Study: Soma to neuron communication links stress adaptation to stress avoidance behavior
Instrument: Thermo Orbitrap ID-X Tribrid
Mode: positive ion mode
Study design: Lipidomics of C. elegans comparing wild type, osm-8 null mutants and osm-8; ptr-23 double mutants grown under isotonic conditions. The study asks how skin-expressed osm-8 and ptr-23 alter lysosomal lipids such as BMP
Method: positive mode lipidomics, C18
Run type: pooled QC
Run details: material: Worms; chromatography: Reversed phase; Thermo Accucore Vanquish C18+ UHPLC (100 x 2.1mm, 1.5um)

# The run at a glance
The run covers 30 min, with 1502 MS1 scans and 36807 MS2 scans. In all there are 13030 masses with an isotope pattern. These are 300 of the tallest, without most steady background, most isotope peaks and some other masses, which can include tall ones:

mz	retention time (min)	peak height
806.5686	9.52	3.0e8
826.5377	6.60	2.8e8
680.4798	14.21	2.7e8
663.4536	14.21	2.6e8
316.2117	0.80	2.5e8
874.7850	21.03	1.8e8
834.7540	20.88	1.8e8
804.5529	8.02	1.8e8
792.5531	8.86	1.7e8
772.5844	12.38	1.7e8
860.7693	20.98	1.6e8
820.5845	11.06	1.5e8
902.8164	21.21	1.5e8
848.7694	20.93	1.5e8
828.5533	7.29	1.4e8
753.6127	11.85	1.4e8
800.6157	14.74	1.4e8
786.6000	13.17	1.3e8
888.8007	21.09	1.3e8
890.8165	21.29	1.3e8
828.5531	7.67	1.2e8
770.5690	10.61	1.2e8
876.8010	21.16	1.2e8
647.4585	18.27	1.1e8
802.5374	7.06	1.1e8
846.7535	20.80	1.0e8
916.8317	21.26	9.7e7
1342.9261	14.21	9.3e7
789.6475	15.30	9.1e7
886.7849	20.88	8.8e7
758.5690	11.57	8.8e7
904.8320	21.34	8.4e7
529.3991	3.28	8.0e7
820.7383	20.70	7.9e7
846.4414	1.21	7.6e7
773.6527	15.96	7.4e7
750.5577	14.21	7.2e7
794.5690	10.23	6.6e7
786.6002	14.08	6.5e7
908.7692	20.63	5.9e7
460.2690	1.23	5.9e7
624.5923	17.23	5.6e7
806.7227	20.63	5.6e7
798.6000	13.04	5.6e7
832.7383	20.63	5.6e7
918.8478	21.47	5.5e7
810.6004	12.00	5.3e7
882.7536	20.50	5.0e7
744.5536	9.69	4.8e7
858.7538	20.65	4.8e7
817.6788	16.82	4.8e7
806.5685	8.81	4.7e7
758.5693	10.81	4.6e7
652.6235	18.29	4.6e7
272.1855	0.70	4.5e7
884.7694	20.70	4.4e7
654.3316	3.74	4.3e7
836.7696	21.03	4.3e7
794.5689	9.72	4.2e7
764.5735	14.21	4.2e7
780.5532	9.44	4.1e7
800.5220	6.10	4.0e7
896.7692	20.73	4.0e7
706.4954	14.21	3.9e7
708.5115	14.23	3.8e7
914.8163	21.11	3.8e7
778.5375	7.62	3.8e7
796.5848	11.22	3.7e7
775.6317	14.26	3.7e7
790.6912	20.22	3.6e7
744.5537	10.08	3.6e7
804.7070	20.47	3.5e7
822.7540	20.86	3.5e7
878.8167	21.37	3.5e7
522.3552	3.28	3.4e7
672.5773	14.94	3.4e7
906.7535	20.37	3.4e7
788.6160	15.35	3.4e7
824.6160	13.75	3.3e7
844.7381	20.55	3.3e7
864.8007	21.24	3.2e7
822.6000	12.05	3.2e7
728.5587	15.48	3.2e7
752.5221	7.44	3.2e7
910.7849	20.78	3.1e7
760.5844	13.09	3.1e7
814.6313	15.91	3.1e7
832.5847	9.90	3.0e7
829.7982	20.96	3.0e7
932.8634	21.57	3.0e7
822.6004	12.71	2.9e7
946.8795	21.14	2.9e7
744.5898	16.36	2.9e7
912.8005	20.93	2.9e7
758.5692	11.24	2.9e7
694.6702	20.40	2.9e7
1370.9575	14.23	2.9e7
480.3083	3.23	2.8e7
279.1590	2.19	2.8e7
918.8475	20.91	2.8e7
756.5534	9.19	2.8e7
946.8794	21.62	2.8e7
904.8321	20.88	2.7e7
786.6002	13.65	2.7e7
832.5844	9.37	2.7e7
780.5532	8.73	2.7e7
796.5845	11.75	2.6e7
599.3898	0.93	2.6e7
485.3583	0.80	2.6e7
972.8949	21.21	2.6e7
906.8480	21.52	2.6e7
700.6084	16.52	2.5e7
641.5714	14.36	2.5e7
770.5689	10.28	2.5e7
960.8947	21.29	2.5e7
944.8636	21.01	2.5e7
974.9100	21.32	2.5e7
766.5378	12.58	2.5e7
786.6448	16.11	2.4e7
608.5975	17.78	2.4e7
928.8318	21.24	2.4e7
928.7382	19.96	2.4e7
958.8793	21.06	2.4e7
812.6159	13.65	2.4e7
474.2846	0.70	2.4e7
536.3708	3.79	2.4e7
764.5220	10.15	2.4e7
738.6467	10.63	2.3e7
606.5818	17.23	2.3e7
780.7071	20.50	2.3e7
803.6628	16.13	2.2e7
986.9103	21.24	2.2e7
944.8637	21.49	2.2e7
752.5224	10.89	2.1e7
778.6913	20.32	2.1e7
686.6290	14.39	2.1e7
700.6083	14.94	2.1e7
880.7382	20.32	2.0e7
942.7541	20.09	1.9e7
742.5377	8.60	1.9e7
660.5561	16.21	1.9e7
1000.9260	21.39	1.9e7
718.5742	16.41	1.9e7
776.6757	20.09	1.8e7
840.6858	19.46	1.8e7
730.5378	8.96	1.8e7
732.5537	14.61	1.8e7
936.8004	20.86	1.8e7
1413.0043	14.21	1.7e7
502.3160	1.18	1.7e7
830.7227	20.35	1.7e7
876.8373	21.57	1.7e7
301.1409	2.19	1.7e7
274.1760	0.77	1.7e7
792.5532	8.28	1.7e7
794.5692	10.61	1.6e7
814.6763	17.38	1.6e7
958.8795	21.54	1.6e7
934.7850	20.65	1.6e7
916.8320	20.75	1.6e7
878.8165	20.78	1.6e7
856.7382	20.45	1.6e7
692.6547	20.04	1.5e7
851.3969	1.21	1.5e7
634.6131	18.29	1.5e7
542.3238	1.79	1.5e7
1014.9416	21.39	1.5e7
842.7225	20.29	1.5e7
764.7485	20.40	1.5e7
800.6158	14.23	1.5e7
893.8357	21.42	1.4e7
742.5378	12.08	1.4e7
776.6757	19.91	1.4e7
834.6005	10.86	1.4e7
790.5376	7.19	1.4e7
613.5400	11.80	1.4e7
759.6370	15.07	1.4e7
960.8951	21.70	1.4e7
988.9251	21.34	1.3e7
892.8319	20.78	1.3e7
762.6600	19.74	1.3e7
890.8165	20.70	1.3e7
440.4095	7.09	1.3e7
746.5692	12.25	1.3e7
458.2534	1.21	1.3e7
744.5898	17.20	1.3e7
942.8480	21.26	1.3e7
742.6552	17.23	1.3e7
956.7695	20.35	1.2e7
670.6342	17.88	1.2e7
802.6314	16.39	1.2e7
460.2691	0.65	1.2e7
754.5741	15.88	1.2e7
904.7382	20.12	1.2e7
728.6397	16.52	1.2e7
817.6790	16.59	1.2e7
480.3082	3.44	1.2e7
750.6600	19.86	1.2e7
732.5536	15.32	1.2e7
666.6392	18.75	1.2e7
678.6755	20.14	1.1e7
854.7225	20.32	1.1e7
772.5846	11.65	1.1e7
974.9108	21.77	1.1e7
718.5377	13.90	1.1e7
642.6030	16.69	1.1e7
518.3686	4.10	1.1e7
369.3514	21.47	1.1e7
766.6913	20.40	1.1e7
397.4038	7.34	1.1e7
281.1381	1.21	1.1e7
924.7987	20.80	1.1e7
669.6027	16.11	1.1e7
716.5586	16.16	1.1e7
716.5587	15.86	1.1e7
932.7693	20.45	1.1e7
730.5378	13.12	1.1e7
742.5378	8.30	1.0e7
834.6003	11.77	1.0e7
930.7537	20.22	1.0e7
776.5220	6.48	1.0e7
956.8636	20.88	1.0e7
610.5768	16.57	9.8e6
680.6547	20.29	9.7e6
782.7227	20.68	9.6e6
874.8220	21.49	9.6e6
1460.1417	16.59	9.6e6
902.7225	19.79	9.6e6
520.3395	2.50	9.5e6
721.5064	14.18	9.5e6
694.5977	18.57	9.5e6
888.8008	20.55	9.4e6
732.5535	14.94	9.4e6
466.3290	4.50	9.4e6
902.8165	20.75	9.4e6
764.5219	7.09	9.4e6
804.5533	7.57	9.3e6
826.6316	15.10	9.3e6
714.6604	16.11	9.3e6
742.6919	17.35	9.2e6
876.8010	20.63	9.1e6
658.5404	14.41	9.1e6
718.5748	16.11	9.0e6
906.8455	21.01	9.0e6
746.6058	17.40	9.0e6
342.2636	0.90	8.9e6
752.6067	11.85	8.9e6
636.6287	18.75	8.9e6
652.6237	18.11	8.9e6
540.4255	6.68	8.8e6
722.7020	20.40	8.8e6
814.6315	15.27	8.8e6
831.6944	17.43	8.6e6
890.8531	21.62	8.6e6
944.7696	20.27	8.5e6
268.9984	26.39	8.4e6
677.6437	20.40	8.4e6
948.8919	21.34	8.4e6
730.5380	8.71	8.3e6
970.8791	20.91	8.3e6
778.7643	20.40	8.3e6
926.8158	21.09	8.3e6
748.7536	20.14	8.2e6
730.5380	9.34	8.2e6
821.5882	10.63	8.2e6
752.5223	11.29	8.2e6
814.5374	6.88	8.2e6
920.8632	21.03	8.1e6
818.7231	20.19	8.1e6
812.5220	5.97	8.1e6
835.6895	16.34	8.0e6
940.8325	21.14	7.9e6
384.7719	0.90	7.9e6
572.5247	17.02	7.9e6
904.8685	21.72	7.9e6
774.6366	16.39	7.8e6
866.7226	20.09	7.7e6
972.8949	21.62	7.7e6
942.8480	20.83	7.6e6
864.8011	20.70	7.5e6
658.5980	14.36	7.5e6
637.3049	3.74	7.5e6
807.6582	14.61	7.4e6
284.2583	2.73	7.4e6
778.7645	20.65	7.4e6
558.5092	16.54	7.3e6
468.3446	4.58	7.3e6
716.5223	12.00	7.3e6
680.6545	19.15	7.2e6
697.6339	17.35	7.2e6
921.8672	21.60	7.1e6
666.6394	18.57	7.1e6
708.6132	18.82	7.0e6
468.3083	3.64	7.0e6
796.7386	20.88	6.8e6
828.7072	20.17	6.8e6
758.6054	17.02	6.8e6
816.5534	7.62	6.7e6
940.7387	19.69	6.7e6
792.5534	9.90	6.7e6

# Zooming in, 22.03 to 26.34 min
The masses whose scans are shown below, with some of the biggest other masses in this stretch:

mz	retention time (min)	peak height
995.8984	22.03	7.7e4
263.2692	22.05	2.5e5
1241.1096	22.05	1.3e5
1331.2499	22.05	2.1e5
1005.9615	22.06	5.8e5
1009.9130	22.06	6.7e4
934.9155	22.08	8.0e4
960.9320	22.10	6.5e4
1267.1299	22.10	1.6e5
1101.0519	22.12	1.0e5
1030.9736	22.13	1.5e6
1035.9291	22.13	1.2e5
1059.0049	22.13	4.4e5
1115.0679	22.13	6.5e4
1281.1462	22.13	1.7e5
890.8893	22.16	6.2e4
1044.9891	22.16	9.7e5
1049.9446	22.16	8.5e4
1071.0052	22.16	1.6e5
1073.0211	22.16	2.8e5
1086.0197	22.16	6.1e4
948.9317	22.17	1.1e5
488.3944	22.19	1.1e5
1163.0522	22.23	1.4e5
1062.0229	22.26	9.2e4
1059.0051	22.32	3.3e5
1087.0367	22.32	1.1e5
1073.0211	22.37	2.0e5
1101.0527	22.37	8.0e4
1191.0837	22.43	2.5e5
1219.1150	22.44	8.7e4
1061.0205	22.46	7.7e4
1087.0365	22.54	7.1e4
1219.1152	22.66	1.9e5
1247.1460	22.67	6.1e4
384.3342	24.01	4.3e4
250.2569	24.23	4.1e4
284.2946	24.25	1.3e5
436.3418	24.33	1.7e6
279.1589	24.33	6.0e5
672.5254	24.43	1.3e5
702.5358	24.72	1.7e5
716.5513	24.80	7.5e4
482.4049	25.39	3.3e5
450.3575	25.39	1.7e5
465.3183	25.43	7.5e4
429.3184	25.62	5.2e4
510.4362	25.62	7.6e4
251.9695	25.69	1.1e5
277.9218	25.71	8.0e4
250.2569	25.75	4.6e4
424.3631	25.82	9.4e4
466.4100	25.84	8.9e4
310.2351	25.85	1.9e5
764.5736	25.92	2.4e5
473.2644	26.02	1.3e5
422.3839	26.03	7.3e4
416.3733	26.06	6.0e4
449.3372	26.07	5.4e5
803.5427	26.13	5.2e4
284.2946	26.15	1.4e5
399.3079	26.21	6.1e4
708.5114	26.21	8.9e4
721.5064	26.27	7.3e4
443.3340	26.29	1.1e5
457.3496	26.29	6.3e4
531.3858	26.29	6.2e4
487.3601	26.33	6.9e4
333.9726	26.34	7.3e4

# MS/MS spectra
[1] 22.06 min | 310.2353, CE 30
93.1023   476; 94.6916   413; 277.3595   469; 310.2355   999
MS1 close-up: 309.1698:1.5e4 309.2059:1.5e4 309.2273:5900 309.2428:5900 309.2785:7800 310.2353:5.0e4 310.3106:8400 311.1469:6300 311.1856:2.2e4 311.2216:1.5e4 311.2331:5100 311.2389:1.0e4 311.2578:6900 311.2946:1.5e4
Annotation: The ion is C16H33NNaO3+. This ion alone may not settle the call. Some main peaks are unassigned, so the spectrum may be mixed.

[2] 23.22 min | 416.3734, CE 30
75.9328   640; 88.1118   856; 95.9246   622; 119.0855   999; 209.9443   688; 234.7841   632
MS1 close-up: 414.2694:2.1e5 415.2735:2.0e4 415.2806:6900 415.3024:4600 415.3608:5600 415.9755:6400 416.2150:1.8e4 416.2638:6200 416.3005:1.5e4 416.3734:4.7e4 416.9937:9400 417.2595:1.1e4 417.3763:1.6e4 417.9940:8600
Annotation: Ion formula probably C24H50NO4+. Some main peaks are unassigned, so the spectrum may be mixed. The spectrum may be mixed.

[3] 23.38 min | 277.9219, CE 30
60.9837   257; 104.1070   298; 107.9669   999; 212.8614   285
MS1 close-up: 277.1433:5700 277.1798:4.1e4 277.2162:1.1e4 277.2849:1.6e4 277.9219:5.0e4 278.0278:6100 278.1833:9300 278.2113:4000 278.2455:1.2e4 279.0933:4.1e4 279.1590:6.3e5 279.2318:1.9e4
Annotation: Likely inorganic or metal-containing ion. The spectrum may be mixed.

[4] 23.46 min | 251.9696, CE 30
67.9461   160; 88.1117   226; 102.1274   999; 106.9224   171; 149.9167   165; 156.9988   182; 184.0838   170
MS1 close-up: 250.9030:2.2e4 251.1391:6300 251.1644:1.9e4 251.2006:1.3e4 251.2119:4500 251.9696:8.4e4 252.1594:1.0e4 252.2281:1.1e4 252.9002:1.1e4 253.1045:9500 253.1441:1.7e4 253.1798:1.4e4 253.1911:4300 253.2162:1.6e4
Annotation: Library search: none. No formula scored well.

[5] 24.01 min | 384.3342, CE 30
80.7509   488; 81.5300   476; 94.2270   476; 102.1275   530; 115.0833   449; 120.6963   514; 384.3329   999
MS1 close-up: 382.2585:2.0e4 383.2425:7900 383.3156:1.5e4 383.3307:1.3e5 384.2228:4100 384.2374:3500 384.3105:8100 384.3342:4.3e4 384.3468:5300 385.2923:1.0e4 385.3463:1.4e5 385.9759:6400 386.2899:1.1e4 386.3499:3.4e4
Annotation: Ion formula probably C27H43O+. What was isolated is the M+1 isotope of that ion.

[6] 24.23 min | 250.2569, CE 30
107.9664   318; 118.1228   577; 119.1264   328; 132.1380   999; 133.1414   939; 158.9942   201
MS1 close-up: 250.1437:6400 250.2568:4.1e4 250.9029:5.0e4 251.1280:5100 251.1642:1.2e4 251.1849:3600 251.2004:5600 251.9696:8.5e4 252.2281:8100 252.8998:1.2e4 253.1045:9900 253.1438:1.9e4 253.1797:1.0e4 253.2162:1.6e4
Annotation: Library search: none. No formula scored well. The spectrum may be mixed.

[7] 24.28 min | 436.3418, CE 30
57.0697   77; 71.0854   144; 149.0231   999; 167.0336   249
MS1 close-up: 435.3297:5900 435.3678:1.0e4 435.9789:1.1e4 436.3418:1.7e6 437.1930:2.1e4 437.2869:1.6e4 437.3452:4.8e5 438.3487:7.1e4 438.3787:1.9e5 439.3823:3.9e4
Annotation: Likely formula C26H42O4 ([M+NH4]+, ion C26H46NO4+). Likely class: Benzene and substituted derivatives.
Candidates for C26H42O4 [M+NH4]+, with the chance of each: 0.11 Dinonyl phthalate, CCCCCCCCCOC(=O)c1ccccc1C(=O)OCCCCCCCCC | 0.05 Octyl decyl phthalate, CCCCCCCCCCOC(=O)c1ccccc1C(=O)OCCCCCCCC | 0.04 1-O-heptyl 2-O-undecyl benzene-1,2-dicarboxylate, CCCCCCCCCCCOC(=O)c1ccccc1C(=O)OCCCCCCC | 0.03 bis(2-ethylheptyl) benzene-1,2-dicarboxylate, CCCCCC(CC)COC(=O)c1ccccc1C(=O)OCC(CC)CCCCC | 0.77 other
Peak assignments: 167.0336 C8H7O4+ | 149.0231 C8H5O3+ | 71.0854 C5H11+ | 57.0697 C4H9+

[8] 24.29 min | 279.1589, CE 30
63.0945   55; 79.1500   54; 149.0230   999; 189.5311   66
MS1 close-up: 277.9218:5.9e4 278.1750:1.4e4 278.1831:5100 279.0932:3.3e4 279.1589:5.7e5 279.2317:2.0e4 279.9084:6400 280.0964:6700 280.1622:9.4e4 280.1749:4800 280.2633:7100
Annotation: The ion is C16H23O4+. Likely class: Benzene and substituted derivatives. This scan alone may not settle the call.
Candidates for C16H22O4 [M+H]+, with the chance of each: 0.23 Diisobutyl phthalate, CC(C)COC(=O)c1ccccc1C(=O)OCC(C)C | 0.05 Octyl hydrogen phthalate, CCCCCCCCOC(=O)c1ccccc1C(=O)O | 0.04 Dibutyl phthalate, CCCCOC(=O)c1ccccc1C(=O)OCCCC | 0.68 other
Peak assignments: 149.0230 C8H5O3+

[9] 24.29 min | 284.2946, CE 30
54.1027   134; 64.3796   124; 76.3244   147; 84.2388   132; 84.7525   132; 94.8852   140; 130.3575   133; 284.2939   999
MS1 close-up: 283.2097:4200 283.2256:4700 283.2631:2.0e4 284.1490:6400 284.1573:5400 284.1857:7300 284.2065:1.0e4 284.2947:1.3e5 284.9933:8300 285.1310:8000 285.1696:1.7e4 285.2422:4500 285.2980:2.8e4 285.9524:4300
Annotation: The ion is C18H38NO+. This scan alone may not settle the call.

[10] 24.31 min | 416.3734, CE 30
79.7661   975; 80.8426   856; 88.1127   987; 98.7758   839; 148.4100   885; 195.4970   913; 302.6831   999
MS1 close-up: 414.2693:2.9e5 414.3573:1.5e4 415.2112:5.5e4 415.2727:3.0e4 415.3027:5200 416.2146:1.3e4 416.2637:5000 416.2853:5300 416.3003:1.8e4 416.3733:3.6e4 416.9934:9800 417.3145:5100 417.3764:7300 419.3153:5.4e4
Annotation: The ion is C24H50NO4+. This scan alone may not settle the call. Some main peaks are unassigned, so the spectrum may be mixed. The spectrum may be mixed.

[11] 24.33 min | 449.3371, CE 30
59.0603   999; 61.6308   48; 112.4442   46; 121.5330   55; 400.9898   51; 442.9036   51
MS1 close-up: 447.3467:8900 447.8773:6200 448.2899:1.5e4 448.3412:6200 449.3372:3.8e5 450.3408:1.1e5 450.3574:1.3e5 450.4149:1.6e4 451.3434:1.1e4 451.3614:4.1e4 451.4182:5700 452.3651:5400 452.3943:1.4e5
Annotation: Ion formula probably C26H45N2O4+.
Peak assignments: 59.0603 C2H7N2+

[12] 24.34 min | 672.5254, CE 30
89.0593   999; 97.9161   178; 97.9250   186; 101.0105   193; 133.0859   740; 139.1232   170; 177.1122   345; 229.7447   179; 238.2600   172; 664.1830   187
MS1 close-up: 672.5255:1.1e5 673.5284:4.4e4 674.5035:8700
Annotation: Ion formula probably C34H74NO11+.
Candidates for C34H70O11 [M+NH4]+, with the chance of each: 0.10 CCCCCCCCCCCCCCOCCOCCOCCOCCOCCOCCOCCOCCOCCOCCO | 0.05 CCCCCCCCOCCOCCOCCOCCOCCOCCOCCOCCOCCOCCOCCCCCC | 0.04 CCCCCCCOCCOCCOCCOCCOCCOCCOCCOCCOCCOCCOCCCCCCC | 0.81 other
Peak assignments: 177.1122 C8H17O4+ | 133.0859 C6H13O3+ | 89.0593 C4H9O2+

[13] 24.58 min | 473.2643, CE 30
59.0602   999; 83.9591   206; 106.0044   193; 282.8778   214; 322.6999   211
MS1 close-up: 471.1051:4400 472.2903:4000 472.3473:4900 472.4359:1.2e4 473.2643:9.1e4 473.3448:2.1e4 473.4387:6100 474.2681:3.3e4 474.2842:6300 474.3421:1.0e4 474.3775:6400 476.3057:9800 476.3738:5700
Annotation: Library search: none. Tentative formulas, best first: C26H37N2O6+ 0.26. Small ions: 59.0602 C2H7N2+.

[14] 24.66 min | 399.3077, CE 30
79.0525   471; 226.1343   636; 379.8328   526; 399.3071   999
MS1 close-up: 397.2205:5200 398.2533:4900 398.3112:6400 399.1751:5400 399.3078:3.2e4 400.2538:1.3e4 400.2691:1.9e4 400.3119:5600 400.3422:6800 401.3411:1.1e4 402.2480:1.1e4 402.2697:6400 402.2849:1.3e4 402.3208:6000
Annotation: Ion formula probably C21H44NaO5+. This ion alone may not settle the call.

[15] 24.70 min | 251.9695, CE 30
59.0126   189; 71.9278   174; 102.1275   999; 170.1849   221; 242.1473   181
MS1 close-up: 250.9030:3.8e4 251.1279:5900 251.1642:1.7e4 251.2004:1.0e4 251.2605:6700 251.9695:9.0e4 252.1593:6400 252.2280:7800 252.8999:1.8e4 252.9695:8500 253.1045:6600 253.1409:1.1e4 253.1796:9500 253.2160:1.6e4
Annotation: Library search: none. No formula scored well.

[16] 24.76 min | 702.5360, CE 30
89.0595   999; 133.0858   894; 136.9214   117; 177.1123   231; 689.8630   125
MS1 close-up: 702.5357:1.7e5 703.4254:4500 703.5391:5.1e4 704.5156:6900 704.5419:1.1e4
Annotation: Likely formula C35H72O12 ([M+NH4]+, ion C35H76NO12+). Likely class: Organooxygen compounds.
Candidates for C35H72O12 [M+NH4]+, with the chance of each: 0.49 CCCCCCCCCCCCCOCCOCCOCCOCCOCCOCCOCCOCCOCCOCCOCCO | 0.03 CC(C)CCCCCCCCCCOCCOCCOCCOCCOCCOCCOCCOCCOCCOCCOCCO | 0.48 other
Peak assignments: 177.1123 C8H17O4+ | 133.0858 C6H13O3+ | 89.0595 C4H9O2+

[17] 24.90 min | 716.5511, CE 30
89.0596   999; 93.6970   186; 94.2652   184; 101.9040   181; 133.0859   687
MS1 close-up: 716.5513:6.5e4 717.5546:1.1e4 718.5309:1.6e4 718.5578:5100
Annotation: Likely formula C36H74O12 ([M+NH4]+, ion C36H78NO12+).
Peak assignments: 133.0859 C6H13O3+ | 89.0596 C4H9O2+

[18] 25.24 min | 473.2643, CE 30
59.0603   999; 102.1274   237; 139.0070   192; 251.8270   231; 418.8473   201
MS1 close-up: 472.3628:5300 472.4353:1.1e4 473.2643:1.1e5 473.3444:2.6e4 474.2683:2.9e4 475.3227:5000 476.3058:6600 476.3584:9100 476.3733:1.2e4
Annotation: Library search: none. No formula scored well. Small ions: 102.1274 C6H16N+, 59.0603 C2H7N2+.

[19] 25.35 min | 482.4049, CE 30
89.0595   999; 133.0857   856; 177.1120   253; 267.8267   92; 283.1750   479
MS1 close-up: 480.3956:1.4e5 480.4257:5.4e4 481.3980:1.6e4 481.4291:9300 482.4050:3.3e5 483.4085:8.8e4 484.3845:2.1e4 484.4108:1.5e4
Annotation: Tentatively CCCCCCCCCCCCCOCCOCCOCCOCCOCCOCCO or a related isomer (C25H52O7, [M+NH4]+). Likely class: Organooxygen compounds.
Candidates for C25H52O7 [M+NH4]+, with the chance of each: 0.32 CCCCCCCCCCCCCOCCOCCOCCOCCOCCOCCO | 0.68 other
Peak assignments: 283.1750 C12H27O7+

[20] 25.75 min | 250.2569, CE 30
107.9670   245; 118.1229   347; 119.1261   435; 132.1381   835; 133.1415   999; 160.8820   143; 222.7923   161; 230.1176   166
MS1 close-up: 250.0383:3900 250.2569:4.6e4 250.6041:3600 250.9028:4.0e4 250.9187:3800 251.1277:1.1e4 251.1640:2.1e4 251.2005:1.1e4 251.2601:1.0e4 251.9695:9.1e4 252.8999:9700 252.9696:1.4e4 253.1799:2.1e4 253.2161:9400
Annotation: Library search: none. No formula scored well. The spectrum may be mixed.

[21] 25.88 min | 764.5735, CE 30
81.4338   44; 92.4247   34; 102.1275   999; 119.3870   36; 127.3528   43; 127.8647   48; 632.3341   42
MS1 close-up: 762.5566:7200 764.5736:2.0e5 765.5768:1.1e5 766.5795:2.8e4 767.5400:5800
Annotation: Ion formula probably C37H82NO14+. This ion alone may not settle the call.
Peak assignments: 102.1275 C6H16N+

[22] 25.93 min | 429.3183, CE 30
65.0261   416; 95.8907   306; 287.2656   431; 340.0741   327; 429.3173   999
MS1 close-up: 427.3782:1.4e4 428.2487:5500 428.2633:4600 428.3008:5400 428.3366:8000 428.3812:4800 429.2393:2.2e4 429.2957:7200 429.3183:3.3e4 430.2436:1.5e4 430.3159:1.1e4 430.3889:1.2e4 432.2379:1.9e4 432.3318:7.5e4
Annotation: The ion is C22H46NaO6+. This ion alone may not settle the call. Some main peaks are unassigned, so the spectrum may be mixed.

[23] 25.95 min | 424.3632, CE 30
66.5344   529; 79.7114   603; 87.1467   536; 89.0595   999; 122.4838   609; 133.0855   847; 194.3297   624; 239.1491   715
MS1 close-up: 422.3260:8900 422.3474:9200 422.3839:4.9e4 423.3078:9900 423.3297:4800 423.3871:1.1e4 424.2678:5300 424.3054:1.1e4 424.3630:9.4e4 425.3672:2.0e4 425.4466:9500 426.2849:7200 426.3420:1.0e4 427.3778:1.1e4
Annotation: Tentatively Laureth-5, CCCCCCCCCCCCOCCOCCOCCOCCOCCO or a related isomer (C22H46O6, [M+NH4]+). Some main peaks are unassigned, so the spectrum may be mixed.

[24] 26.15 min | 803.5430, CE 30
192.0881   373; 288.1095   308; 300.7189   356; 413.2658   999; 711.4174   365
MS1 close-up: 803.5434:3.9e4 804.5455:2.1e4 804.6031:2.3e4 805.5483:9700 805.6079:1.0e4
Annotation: Ion formula probably C48H76NaO8+.

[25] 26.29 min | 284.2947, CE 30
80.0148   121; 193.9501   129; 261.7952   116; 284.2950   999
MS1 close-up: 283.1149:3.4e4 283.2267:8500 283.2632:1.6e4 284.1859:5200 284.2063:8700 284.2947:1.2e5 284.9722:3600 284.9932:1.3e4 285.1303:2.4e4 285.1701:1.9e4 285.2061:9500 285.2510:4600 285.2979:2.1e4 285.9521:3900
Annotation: Ion formula probably C18H38NO+.

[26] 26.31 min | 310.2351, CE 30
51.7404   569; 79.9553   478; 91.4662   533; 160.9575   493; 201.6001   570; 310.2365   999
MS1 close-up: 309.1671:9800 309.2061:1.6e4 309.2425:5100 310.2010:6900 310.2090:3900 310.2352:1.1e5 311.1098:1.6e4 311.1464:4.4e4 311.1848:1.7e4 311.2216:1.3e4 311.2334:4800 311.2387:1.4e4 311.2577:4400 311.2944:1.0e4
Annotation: The ion is C16H33NNaO3+. This ion alone may not settle the call. Some main peaks are unassigned, so the spectrum may be mixed.

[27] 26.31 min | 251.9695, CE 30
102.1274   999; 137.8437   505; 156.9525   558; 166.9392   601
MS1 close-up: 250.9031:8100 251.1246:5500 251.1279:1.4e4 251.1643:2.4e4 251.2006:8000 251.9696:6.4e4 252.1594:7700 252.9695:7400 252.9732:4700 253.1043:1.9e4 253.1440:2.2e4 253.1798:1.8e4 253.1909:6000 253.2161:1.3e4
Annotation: Likely inorganic or metal-containing ion.

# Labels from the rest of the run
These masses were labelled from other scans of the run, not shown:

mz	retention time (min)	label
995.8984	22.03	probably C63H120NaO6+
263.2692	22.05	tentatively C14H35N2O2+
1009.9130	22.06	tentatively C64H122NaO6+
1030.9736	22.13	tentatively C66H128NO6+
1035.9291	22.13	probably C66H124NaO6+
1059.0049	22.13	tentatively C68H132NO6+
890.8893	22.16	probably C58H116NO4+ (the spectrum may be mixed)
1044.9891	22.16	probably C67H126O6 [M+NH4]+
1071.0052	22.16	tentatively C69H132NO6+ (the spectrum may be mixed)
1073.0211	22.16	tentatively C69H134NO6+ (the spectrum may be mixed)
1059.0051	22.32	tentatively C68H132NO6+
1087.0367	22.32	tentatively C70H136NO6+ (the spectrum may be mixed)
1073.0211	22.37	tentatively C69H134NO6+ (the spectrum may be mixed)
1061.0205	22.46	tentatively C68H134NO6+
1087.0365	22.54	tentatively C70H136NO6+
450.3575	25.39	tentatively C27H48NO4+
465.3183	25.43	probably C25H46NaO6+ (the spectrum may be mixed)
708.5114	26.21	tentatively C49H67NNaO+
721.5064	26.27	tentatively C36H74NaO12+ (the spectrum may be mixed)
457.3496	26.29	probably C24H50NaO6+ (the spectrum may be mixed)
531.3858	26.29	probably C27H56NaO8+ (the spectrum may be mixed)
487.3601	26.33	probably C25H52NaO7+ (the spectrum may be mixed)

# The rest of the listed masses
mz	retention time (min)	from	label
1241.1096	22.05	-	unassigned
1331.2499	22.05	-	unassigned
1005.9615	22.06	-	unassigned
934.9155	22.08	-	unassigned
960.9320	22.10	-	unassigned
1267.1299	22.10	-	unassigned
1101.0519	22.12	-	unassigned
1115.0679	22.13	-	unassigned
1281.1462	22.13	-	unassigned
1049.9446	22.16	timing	probably [M+Na]+ of the molecule that gives 1044.9891 (C67H126O6)
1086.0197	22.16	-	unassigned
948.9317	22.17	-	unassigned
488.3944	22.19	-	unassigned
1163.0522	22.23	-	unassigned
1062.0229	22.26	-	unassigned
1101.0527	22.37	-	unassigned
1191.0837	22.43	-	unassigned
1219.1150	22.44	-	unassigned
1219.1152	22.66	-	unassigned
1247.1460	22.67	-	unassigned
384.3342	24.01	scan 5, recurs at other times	perhaps an isotope peak of C27H43O+ (perhaps background, or a peak's tail)
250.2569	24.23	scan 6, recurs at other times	unassigned (perhaps background, or a peak's tail)
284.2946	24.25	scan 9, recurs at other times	probably C18H38NO+ (perhaps background, or a peak's tail)
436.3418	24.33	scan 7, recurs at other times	probably C26H42O4 [M+NH4]+ (perhaps background, or a peak's tail)
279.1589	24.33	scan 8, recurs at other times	probably C16H23O4+ (perhaps background, or a peak's tail)
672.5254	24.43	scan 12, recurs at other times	tentatively C34H74NO11+ (perhaps background, or a peak's tail)
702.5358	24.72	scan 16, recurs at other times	probably C35H72O12 [M+NH4]+ (perhaps background, or a peak's tail)
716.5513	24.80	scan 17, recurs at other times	probably C36H74O12 [M+NH4]+ (perhaps background, or a peak's tail)
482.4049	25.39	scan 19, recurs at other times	tentatively CCCCCCCCCCCCCOCCOCCOCCOCCOCCOCCO or an isomer, C25H52O7 [M+NH4]+, usually a lab contaminant (perhaps background, or a peak's tail)
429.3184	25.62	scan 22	probably C22H46NaO6+ (the spectrum may be mixed)
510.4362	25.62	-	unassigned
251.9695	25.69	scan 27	probably an inorganic or metal-containing ion
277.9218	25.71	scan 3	probably an inorganic or metal-containing ion
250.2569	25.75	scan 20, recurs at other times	unassigned (perhaps background, or a peak's tail)
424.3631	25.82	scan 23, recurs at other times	tentatively Laureth-5 or an isomer, C22H46O6 [M+NH4]+ (the spectrum may be mixed), usually a lab contaminant (perhaps background, or a peak's tail)
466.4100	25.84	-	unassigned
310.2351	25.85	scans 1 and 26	probably C16H33NNaO3+ (the spectrum may be mixed)
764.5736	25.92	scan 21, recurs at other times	tentatively C37H82NO14+ (perhaps background, or a peak's tail)
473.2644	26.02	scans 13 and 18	unassigned
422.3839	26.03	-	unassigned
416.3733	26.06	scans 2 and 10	tentatively C24H50NO4+ (the spectrum may be mixed)
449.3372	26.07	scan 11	tentatively C26H45N2O4+
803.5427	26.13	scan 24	tentatively C48H76NaO8+
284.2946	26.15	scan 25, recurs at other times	tentatively C18H38NO+ (perhaps background, or a peak's tail)
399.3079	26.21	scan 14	tentatively C21H44NaO5+
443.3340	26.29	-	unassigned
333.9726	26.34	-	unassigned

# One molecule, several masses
- At 22.16 min, 2 masses probably come from one molecule, C67H126O6: 1044.9891 [M+NH4]+ and 1049.9446 [M+Na]+.